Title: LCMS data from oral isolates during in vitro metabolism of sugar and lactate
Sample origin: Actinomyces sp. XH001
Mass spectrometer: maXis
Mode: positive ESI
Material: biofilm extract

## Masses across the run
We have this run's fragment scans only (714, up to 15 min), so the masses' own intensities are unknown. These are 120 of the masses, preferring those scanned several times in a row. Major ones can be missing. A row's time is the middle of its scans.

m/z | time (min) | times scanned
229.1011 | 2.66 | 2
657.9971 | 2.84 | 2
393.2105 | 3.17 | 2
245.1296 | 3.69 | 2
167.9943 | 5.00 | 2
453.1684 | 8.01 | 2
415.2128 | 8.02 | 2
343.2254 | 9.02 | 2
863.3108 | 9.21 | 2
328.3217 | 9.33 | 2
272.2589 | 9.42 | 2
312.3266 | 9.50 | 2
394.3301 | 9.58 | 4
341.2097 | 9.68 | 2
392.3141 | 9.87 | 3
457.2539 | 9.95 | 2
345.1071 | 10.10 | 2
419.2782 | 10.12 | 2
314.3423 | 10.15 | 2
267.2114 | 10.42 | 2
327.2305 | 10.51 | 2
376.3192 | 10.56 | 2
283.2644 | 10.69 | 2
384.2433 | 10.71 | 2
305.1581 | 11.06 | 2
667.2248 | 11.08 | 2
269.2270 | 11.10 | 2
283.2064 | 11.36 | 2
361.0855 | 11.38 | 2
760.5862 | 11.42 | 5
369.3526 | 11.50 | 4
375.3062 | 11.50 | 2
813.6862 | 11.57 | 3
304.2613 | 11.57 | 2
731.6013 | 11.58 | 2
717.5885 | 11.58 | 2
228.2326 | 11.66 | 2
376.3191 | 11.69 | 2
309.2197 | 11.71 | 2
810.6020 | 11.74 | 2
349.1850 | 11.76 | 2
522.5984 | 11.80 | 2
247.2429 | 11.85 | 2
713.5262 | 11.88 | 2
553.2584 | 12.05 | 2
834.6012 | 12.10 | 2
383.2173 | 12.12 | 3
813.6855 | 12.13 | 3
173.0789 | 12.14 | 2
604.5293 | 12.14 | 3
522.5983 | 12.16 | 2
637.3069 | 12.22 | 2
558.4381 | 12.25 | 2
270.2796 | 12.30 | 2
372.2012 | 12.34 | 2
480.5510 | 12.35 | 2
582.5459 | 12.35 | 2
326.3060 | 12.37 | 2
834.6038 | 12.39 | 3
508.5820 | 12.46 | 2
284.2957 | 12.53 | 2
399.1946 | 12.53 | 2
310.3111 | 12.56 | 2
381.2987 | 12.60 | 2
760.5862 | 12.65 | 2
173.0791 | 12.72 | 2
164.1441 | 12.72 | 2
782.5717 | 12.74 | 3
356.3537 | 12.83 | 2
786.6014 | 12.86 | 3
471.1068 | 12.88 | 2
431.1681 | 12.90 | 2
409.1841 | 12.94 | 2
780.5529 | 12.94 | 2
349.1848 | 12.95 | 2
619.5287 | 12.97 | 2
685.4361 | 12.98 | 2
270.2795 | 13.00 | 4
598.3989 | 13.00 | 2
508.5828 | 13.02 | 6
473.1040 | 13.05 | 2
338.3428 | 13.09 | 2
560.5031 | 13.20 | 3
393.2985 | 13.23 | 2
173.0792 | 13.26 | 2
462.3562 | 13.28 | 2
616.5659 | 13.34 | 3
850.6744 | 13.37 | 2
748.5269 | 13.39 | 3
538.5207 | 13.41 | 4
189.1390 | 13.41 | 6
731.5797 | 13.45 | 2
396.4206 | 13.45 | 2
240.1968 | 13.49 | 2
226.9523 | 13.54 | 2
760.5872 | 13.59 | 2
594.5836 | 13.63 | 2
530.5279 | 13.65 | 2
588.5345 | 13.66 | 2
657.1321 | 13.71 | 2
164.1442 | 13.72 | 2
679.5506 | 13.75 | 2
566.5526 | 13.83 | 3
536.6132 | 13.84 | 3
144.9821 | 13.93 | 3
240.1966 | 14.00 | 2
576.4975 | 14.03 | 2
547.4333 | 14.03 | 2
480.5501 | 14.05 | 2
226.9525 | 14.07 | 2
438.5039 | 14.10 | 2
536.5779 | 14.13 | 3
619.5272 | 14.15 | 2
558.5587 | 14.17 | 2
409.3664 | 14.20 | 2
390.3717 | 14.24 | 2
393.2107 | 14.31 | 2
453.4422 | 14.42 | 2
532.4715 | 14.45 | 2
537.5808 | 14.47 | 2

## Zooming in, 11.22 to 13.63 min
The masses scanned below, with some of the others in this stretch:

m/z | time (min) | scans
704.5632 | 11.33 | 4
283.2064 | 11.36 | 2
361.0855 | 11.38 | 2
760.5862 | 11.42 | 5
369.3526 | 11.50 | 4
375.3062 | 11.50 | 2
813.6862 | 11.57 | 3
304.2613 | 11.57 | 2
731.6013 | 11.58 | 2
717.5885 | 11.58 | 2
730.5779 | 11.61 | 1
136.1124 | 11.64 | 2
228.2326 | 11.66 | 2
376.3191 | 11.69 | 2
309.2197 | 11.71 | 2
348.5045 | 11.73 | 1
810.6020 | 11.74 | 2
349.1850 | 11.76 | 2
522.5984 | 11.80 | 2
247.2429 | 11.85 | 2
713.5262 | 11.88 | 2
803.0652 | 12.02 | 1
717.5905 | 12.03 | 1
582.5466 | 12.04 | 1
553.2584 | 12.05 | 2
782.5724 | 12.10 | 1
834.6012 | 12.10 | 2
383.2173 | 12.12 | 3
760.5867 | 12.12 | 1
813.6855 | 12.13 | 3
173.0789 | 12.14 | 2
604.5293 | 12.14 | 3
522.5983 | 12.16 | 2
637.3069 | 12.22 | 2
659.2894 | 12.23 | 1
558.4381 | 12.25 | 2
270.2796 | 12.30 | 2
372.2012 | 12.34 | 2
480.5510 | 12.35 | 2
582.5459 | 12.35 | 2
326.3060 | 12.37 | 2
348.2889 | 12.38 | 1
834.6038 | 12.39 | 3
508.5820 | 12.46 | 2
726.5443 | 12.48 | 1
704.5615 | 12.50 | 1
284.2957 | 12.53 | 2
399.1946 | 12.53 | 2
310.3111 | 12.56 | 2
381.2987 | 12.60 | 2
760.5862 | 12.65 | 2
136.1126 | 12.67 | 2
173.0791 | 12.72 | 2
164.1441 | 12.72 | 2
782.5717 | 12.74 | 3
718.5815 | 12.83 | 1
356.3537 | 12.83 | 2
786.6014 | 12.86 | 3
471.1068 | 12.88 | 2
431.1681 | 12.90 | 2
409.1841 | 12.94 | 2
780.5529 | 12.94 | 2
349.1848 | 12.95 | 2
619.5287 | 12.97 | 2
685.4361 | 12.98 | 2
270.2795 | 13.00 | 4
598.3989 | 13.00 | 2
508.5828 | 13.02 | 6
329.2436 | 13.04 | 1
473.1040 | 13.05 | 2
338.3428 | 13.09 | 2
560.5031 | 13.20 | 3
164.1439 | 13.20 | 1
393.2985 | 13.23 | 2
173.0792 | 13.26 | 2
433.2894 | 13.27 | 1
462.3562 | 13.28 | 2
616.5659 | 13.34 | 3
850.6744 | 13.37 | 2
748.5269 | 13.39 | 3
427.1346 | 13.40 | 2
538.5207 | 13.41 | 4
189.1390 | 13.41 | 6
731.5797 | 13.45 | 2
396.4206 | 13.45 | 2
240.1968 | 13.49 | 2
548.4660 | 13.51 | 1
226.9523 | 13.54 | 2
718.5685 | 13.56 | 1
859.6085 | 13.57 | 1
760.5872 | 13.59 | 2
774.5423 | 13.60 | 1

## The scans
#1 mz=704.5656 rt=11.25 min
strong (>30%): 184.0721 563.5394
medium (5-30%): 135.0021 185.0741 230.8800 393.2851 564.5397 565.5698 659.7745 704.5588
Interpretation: Ion formula probably C39H79NO7P+. A better scan would help confirm this. Estimated probability 0.73.
Annotated peaks:
- 704.5588 = precursor
- 563.5394 = C37H71O3+
- 184.0721 = C5H15NO4P+

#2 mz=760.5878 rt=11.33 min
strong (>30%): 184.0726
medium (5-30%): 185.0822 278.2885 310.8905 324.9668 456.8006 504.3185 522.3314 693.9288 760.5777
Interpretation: PC 34:1, C42H82NO8P, [M+H]+; phosphatidylcholine by its class-specific fragments.
Annotated peaks:
- 760.5777 = precursor
- 185.0822 = C9H13O4+
- 184.0726 = C5H15NO4P+

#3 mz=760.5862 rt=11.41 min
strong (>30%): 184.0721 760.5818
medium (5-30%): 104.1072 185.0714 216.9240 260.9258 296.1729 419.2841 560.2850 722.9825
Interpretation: phosphatidylcholine; PC 34:1; C42H82NO8P; [M+H]+.
Annotated peaks:
- 760.5818 = precursor
- 184.0721 = C5H15NO4P+
- 104.1072 = C5H14NO+

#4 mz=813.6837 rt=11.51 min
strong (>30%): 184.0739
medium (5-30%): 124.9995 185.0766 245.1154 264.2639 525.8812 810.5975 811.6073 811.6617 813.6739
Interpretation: Fragments are those of a sphingomyelin. Mass fits SM 42:2;O2, C47H93N2O6P, as [M+H]+.

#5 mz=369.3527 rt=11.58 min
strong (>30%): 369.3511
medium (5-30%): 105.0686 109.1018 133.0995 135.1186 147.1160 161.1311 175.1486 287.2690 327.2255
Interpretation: Ion formula C27H45+; adduct and structure open. Estimated probability 0.96.
Annotated peaks:
- 369.3511 = precursor
- 175.1486 = C13H19+
- 161.1311 = C12H17+
- 147.1160 = C11H15+
- 133.0995 = C10H13+
- 109.1018 = C8H13+
- 105.0686 = C8H9+

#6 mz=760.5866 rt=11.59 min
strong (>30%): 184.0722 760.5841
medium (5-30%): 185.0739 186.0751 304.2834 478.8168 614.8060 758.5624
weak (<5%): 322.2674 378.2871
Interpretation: [M+H]+ of PC 34:1, C42H82NO8P (rule-based lipid annotation).
Annotated peaks:
- 760.5841 = precursor
- 304.2834 = C17H38NO3+
- 184.0722 = C5H15NO4P+

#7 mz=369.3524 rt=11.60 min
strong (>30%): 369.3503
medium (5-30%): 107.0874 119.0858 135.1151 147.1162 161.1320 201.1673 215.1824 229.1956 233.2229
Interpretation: Ion formula C27H45+; adduct and structure open. Estimated probability 0.98. Likely class: Steroids and steroid derivatives.
Annotated peaks:
- 369.3503 = precursor
- 229.1956 = C17H25+
- 161.1320 = C12H17+
- 147.1162 = C11H15+
- 135.1151 = C10H15+
- 119.0858 = C9H11+

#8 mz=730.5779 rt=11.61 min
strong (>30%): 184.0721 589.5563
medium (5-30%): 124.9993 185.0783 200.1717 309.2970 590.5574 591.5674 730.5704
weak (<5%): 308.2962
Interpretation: Ion formula C41H81NO7P+; adduct and structure open. Estimated probability 0.99. Likely class: Glycerophospholipids.
Annotated peaks:
- 730.5704 = precursor
- 590.5574 = C35H77NO3P+
- 589.5563 = C39H73O3+
- 308.2962 = C20H38NO+
- 184.0721 = C5H15NO4P+
- 124.9993 = C2H6O4P+

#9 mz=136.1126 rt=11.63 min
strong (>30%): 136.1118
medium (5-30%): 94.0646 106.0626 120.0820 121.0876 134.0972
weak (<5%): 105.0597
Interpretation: Ion formula C9H14N+; adduct and structure open. Estimated probability 1.00. Likely class: Pyridines and derivatives.
Annotated peaks:
- 136.1118 = precursor
- 120.0820 = C8H10N+
- 94.0646 = C6H8N+

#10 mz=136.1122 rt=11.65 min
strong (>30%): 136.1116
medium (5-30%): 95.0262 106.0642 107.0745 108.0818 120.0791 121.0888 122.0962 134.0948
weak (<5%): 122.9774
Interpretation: Ion formula C9H14N+; adduct and structure open. Estimated probability 0.92.
Annotated peaks:
- 136.1116 = precursor
- 122.0962 = C8H12N+
- 120.0791 = C8H10N+
- 108.0818 = C7H10N+
- 106.0642 = C7H8N+

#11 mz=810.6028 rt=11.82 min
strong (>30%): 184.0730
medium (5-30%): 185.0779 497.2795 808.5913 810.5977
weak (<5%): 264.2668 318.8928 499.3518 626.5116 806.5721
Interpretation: Lipid: PC 38:4 (C46H84NO8P, [M+H]+).
Annotated peaks:
- 810.5977 = precursor
- 184.0730 = C5H15NO4P+

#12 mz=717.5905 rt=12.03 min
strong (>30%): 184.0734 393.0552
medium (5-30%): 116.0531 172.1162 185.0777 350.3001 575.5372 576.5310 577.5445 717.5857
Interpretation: Fragments are those of a sphingomyelin. Mass fits SM 35:1;O2, C40H81N2O6P, as [M+H]+.

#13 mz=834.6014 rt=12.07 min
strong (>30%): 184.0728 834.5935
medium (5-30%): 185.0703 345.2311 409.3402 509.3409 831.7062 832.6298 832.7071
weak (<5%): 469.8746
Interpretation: [M+H]+ of PC 40:6, C48H84NO8P (rule-based lipid annotation).
Annotated peaks:
- 834.5935 = precursor
- 409.3402 = C22H50O4P+
- 184.0728 = C5H15NO4P+

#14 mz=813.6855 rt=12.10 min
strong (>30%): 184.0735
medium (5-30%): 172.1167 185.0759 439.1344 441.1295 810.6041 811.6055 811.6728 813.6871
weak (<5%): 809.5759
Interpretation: SM 42:2;O2, C47H93N2O6P, [M+H]+; sphingomyelin by its class-specific fragments.

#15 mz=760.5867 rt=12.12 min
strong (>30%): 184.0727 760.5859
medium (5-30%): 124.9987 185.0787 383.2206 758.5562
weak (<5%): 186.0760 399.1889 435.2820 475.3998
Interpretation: PC 34:1, C42H82NO8P, [M+H]+; phosphatidylcholine by its class-specific fragments.
Annotated peaks:
- 760.5859 = precursor
- 184.0727 = C5H15NO4P+
- 124.9987 = C2H6O4P+

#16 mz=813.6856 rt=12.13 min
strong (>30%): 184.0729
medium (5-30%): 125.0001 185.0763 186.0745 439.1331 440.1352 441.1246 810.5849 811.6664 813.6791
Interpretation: SM 42:2;O2, C47H93N2O6P, [M+H]+; sphingomyelin by its class-specific fragments.
Annotated peaks:
- 813.6791 = precursor
- 184.0729 = C5H15NO4P+
- 125.0001 = C2H6O4P+

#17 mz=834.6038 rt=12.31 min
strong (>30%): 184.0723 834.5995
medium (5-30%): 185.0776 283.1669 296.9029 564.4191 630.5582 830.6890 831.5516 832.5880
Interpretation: phosphatidylcholine; PC 40:6; C48H84NO8P; [M+H]+.
Annotated peaks:
- 834.5995 = precursor
- 184.0723 = C5H15NO4P+

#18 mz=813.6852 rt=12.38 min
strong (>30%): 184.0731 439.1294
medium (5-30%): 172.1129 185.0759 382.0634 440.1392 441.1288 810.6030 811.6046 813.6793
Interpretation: Fragments are those of a sphingomyelin. Mass fits SM 42:2;O2, C47H93N2O6P, as [M+H]+.
Annotated peaks:
- 813.6793 = precursor
- 172.1129 = C12H14N+

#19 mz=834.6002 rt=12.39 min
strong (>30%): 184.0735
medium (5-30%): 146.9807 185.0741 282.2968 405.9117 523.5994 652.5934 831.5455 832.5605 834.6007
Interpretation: Likely formula C48H84NO8P ([M+H]+, ion C48H85NO8P+). Estimated probability 0.74. Likely class: Glycerophospholipids.

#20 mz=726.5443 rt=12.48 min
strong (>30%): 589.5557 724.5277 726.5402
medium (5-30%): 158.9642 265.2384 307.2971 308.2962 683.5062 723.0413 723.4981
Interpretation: A weak lead: PC O-31:1, C39H78NO7P, [M+Na]+. This ion alone may not settle the call. Estimated probability 0.65.
Annotated peaks:
- 726.5402 = precursor
- 589.5557 = C37H74NaO3+
- 308.2962 = C20H38NO+

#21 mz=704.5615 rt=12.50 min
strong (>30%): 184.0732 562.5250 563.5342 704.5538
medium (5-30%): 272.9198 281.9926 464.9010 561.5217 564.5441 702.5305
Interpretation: [M+H]+ of PC O-31:1, C39H78NO7P (rule-based lipid annotation).
Annotated peaks:
- 704.5538 = precursor
- 561.5217 = C37H69O3+

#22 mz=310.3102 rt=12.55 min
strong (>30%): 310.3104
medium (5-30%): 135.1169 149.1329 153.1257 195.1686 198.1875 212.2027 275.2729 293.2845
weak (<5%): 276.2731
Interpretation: Ion formula probably C20H40NO+. Estimated probability 0.58.
Annotated peaks:
- 310.3104 = precursor
- 293.2845 = C20H37O+
- 275.2729 = C20H35+
- 212.2027 = C13H26NO+
- 153.1257 = C10H17O+
- 149.1329 = C11H17+
- 135.1169 = C10H15+

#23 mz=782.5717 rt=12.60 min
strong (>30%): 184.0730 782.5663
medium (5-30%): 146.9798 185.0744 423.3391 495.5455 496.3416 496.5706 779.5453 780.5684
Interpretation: Ion formula C42H82NNaO8P+; adduct and structure open. Estimated probability 0.98. Likely class: Glycerophospholipids. This ion alone may not settle the call.
Annotated peaks:
- 782.5663 = precursor
- 496.3416 = C24H51NO7P+
- 495.5455 = C34H71O+

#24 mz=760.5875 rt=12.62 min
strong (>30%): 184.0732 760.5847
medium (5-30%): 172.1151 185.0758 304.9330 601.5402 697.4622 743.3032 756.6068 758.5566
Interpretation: Lipid PC 34:1 (C42H82NO8P, [M+H]+); chains and positions are not fixed. Estimated probability 0.97.

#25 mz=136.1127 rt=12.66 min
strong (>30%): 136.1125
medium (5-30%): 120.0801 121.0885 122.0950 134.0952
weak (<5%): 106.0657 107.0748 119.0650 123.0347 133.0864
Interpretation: Ion formula C9H14N+; adduct and structure open. Estimated probability 1.00. Likely class: Pyridines and derivatives.
Annotated peaks:
- 136.1125 = precursor
- 122.0950 = C8H12N+
- 120.0801 = C8H10N+
- 106.0657 = C7H8N+

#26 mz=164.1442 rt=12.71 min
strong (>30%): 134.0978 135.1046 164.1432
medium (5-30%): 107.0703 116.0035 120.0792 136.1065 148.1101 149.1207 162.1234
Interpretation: Likely formula C11H17N ([M+H]+, ion C11H18N+). Estimated probability 0.96.
Annotated peaks:
- 164.1432 = precursor
- 148.1101 = C10H14N+
- 134.0978 = C9H12N+
- 120.0792 = C8H10N+

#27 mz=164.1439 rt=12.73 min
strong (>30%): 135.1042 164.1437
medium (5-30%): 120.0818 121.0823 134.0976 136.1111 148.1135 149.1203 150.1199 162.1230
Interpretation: Likely formula C11H17N ([M+H]+, ion C11H18N+). Estimated probability 0.95. Likely class: Pyridines and derivatives.
Annotated peaks:
- 164.1437 = precursor
- 148.1135 = C10H14N+
- 136.1111 = C9H14N+
- 134.0976 = C9H12N+
- 120.0818 = C8H10N+

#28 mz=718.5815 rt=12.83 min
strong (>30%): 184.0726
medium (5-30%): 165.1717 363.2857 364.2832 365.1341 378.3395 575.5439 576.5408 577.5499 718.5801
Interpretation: Level 3: PC O-32:1 | C40H80NO7P | [M+H]+. Sum composition; the individual chains are not resolved.
Annotated peaks:
- 718.5801 = precursor
- 576.5408 = C34H75NO3P+
- 575.5439 = C38H71O3+
- 364.2832 = C22H38NO3+
- 363.2857 = C23H39O3+
- 184.0726 = C5H15NO4P+

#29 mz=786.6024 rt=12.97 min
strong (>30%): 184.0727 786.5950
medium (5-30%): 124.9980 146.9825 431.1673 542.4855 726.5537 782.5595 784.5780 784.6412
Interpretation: Ion formula C44H85NO8P+; adduct and structure open. Estimated probability 0.93. Likely class: Glycerophospholipids.
Annotated peaks:
- 786.5950 = precursor
- 542.4855 = C36H64NO2+
- 184.0727 = C5H15NO4P+
- 146.9825 = C4H4O4P+
- 124.9980 = C2H6O4P+

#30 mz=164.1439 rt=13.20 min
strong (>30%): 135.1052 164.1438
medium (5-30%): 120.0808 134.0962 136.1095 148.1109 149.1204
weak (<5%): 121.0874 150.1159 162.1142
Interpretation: Likely formula C11H17N ([M+H]+, ion C11H18N+). Estimated probability 0.95.
Annotated peaks:
- 164.1438 = precursor
- 148.1109 = C10H14N+
- 134.0962 = C9H12N+
- 120.0808 = C8H10N+

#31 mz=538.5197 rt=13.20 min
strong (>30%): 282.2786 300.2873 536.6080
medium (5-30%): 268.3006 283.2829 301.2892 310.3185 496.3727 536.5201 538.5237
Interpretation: Ion formula C34H68NO3+; adduct and structure open. Estimated probability 0.94.
Annotated peaks:
- 538.5237 = precursor
- 300.2873 = C18H38NO2+
- 282.2786 = C18H36NO+
- 268.3006 = C18H38N+

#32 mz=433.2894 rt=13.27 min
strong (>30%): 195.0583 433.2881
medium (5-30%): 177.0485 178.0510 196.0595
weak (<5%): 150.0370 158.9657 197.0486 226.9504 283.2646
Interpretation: Likely formula C25H40N2O2S ([M+H]+, ion C25H41N2O2S+). Estimated probability 0.96.
Annotated peaks:
- 433.2881 = precursor
- 283.2646 = C18H35O2+
- 195.0583 = C9H11N2OS+
- 177.0485 = C9H9N2S+
- 150.0370 = C8H8NS+
Candidates for C25H40N2O2S [M+H]+, with the chance of each:
- CCCCCCCCCCCCCCCC(=O)OCCNc1nc2ccccc2s1 (in silico): 0.12
- none of these: 0.88

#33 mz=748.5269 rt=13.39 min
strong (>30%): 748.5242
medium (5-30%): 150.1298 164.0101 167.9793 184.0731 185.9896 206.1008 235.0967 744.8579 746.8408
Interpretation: Level 4: C43H75NO7P+.
Annotated peaks:
- 748.5242 = precursor
- 235.0967 = C13H15O4+
- 164.0101 = C4H7NO4P+

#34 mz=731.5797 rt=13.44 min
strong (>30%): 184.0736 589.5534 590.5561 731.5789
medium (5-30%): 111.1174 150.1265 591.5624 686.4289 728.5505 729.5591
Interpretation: Ion formula probably C41H81NO7P+. The selected precursor is its M+1 isotope peak. Estimated probability 0.65.

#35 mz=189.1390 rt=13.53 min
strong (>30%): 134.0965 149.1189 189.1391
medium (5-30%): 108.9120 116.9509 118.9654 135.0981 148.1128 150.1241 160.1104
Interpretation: Ion formula C12H17N2+; adduct and structure open. Estimated probability 0.99.
Annotated peaks:
- 160.1104 = C11H14N+
- 148.1128 = C10H14N+
- 134.0965 = C9H12N+

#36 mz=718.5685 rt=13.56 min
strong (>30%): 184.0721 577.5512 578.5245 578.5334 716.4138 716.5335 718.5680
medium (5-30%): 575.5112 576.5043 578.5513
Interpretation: Ion formula probably C40H81NO7P+. A better scan would help confirm this. Estimated probability 0.72.
Annotated peaks:
- 718.5680 = precursor
- 578.5513 = C37H72NO3+
- 578.5245 = C33H73NO4P+
- 577.5512 = C38H73O3+
- 576.5043 = C33H71NO4P+
- 575.5112 = C34H72O4P+
- 184.0721 = C5H15NO4P+

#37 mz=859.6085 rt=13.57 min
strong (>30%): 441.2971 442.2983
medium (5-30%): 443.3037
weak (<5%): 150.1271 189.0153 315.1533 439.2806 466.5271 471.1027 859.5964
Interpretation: Ion formula C52H84NaO8+; adduct and structure open. Estimated probability 0.99. Likely class: Benzene and substituted derivatives.
Annotated peaks:
- 859.5964 = precursor
- 315.1533 = C17H24NaO4+

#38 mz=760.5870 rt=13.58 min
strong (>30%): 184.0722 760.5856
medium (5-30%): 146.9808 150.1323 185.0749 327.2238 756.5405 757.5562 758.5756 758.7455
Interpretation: Likely the lipid PC 34:1 (C42H82NO8P, [M+H]+). Estimated probability 0.74.
Annotated peaks:
- 760.5856 = precursor
- 184.0722 = C5H15NO4P+

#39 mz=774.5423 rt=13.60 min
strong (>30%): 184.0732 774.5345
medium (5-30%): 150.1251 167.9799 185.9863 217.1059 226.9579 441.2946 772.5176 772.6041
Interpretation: Precursor ion composition C45H77NO7P+; no structure assigned.

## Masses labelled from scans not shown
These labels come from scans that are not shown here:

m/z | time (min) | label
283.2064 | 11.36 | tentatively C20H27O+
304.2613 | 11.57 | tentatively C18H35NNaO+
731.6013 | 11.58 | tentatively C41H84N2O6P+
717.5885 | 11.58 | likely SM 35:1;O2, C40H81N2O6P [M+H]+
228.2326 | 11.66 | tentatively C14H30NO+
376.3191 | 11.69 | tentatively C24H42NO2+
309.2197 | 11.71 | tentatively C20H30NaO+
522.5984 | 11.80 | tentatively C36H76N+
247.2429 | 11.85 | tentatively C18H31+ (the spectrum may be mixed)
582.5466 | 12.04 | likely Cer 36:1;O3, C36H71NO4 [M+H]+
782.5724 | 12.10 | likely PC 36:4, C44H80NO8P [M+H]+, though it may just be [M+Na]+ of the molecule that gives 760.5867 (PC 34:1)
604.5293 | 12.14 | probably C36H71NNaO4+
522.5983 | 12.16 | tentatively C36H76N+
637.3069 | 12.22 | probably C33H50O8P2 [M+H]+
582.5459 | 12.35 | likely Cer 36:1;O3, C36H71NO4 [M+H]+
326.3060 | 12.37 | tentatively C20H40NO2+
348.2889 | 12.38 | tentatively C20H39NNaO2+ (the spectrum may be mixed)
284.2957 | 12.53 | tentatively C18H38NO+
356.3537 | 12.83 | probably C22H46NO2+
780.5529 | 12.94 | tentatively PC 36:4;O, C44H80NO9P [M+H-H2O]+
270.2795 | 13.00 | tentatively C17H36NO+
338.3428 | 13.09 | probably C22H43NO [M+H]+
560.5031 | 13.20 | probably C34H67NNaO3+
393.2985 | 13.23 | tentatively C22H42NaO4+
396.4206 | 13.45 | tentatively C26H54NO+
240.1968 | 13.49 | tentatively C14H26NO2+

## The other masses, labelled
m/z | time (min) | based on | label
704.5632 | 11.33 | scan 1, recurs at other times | tentatively C39H79NO7P+ (perhaps background, or a peak's tail)
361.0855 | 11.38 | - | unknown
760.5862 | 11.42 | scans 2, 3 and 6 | PC 34:1, C42H82NO8P [M+H]+
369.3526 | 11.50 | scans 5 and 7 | C27H45+
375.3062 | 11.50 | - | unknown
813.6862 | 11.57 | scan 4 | SM 42:2;O2, C47H93N2O6P [M+H]+
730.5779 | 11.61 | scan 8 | C41H81NO7P+
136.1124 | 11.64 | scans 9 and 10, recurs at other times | C9H14N+ (perhaps background, or a peak's tail)
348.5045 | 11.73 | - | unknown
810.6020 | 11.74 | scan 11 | PC 38:4, C46H84NO8P [M+H]+
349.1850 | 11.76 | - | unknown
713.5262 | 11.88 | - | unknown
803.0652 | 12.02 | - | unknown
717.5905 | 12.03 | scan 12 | SM 35:1;O2, C40H81N2O6P [M+H]+
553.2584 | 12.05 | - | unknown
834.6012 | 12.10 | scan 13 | PC 40:6, C48H84NO8P [M+H]+
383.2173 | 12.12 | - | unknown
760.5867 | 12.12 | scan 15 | PC 34:1, C42H82NO8P [M+H]+
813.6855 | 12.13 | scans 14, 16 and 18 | SM 42:2;O2, C47H93N2O6P [M+H]+
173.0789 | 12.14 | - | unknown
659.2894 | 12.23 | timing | probably [M+Na]+ of the molecule that gives 637.3069 (C33H50O8P2)
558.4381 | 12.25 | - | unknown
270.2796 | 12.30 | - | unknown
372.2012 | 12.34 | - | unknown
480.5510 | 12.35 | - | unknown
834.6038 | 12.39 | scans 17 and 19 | PC 40:6, C48H84NO8P [M+H]+
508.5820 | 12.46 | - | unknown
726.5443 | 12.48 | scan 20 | tentatively PC O-31:1, C39H78NO7P [M+Na]+
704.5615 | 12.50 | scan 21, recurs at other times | PC O-31:1, C39H78NO7P [M+H]+ (perhaps background, or a peak's tail)
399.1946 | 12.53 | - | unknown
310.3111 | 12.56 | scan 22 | tentatively C20H40NO+
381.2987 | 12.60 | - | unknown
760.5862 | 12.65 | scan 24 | PC 34:1, C42H82NO8P [M+H]+
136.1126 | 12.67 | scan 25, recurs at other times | C9H14N+ (perhaps background, or a peak's tail)
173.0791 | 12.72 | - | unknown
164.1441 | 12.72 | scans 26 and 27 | probably C11H17N [M+H]+
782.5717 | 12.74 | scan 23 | probably C42H82NNaO8P+
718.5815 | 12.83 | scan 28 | PC O-32:1, C40H80NO7P [M+H]+
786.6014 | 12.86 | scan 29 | C44H85NO8P+
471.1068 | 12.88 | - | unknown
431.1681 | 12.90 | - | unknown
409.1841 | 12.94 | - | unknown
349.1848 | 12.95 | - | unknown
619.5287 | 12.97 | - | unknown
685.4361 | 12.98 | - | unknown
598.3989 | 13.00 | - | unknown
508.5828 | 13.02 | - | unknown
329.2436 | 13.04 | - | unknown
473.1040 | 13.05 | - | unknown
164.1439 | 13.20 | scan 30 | probably C11H17N [M+H]+
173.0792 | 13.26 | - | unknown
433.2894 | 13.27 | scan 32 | probably C25H40N2O2S [M+H]+
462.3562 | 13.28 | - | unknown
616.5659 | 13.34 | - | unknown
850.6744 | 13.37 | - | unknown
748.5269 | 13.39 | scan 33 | C43H75NO7P+
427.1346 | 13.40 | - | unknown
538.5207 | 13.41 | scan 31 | C34H68NO3+
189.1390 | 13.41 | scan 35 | C12H17N2+
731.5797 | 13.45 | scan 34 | perhaps an isotope peak of C41H81NO7P+
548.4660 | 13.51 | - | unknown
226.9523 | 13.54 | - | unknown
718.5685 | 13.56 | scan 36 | tentatively C40H81NO7P+
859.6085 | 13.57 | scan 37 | C52H84NaO8+
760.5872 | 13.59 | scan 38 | likely PC 34:1, C42H82NO8P [M+H]+
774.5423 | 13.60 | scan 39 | C45H77NO7P+

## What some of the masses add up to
- At 12.22 min, 2 masses probably come from one molecule, C33H50O8P2: 637.3069 [M+H]+ and 659.2894 [M+Na]+.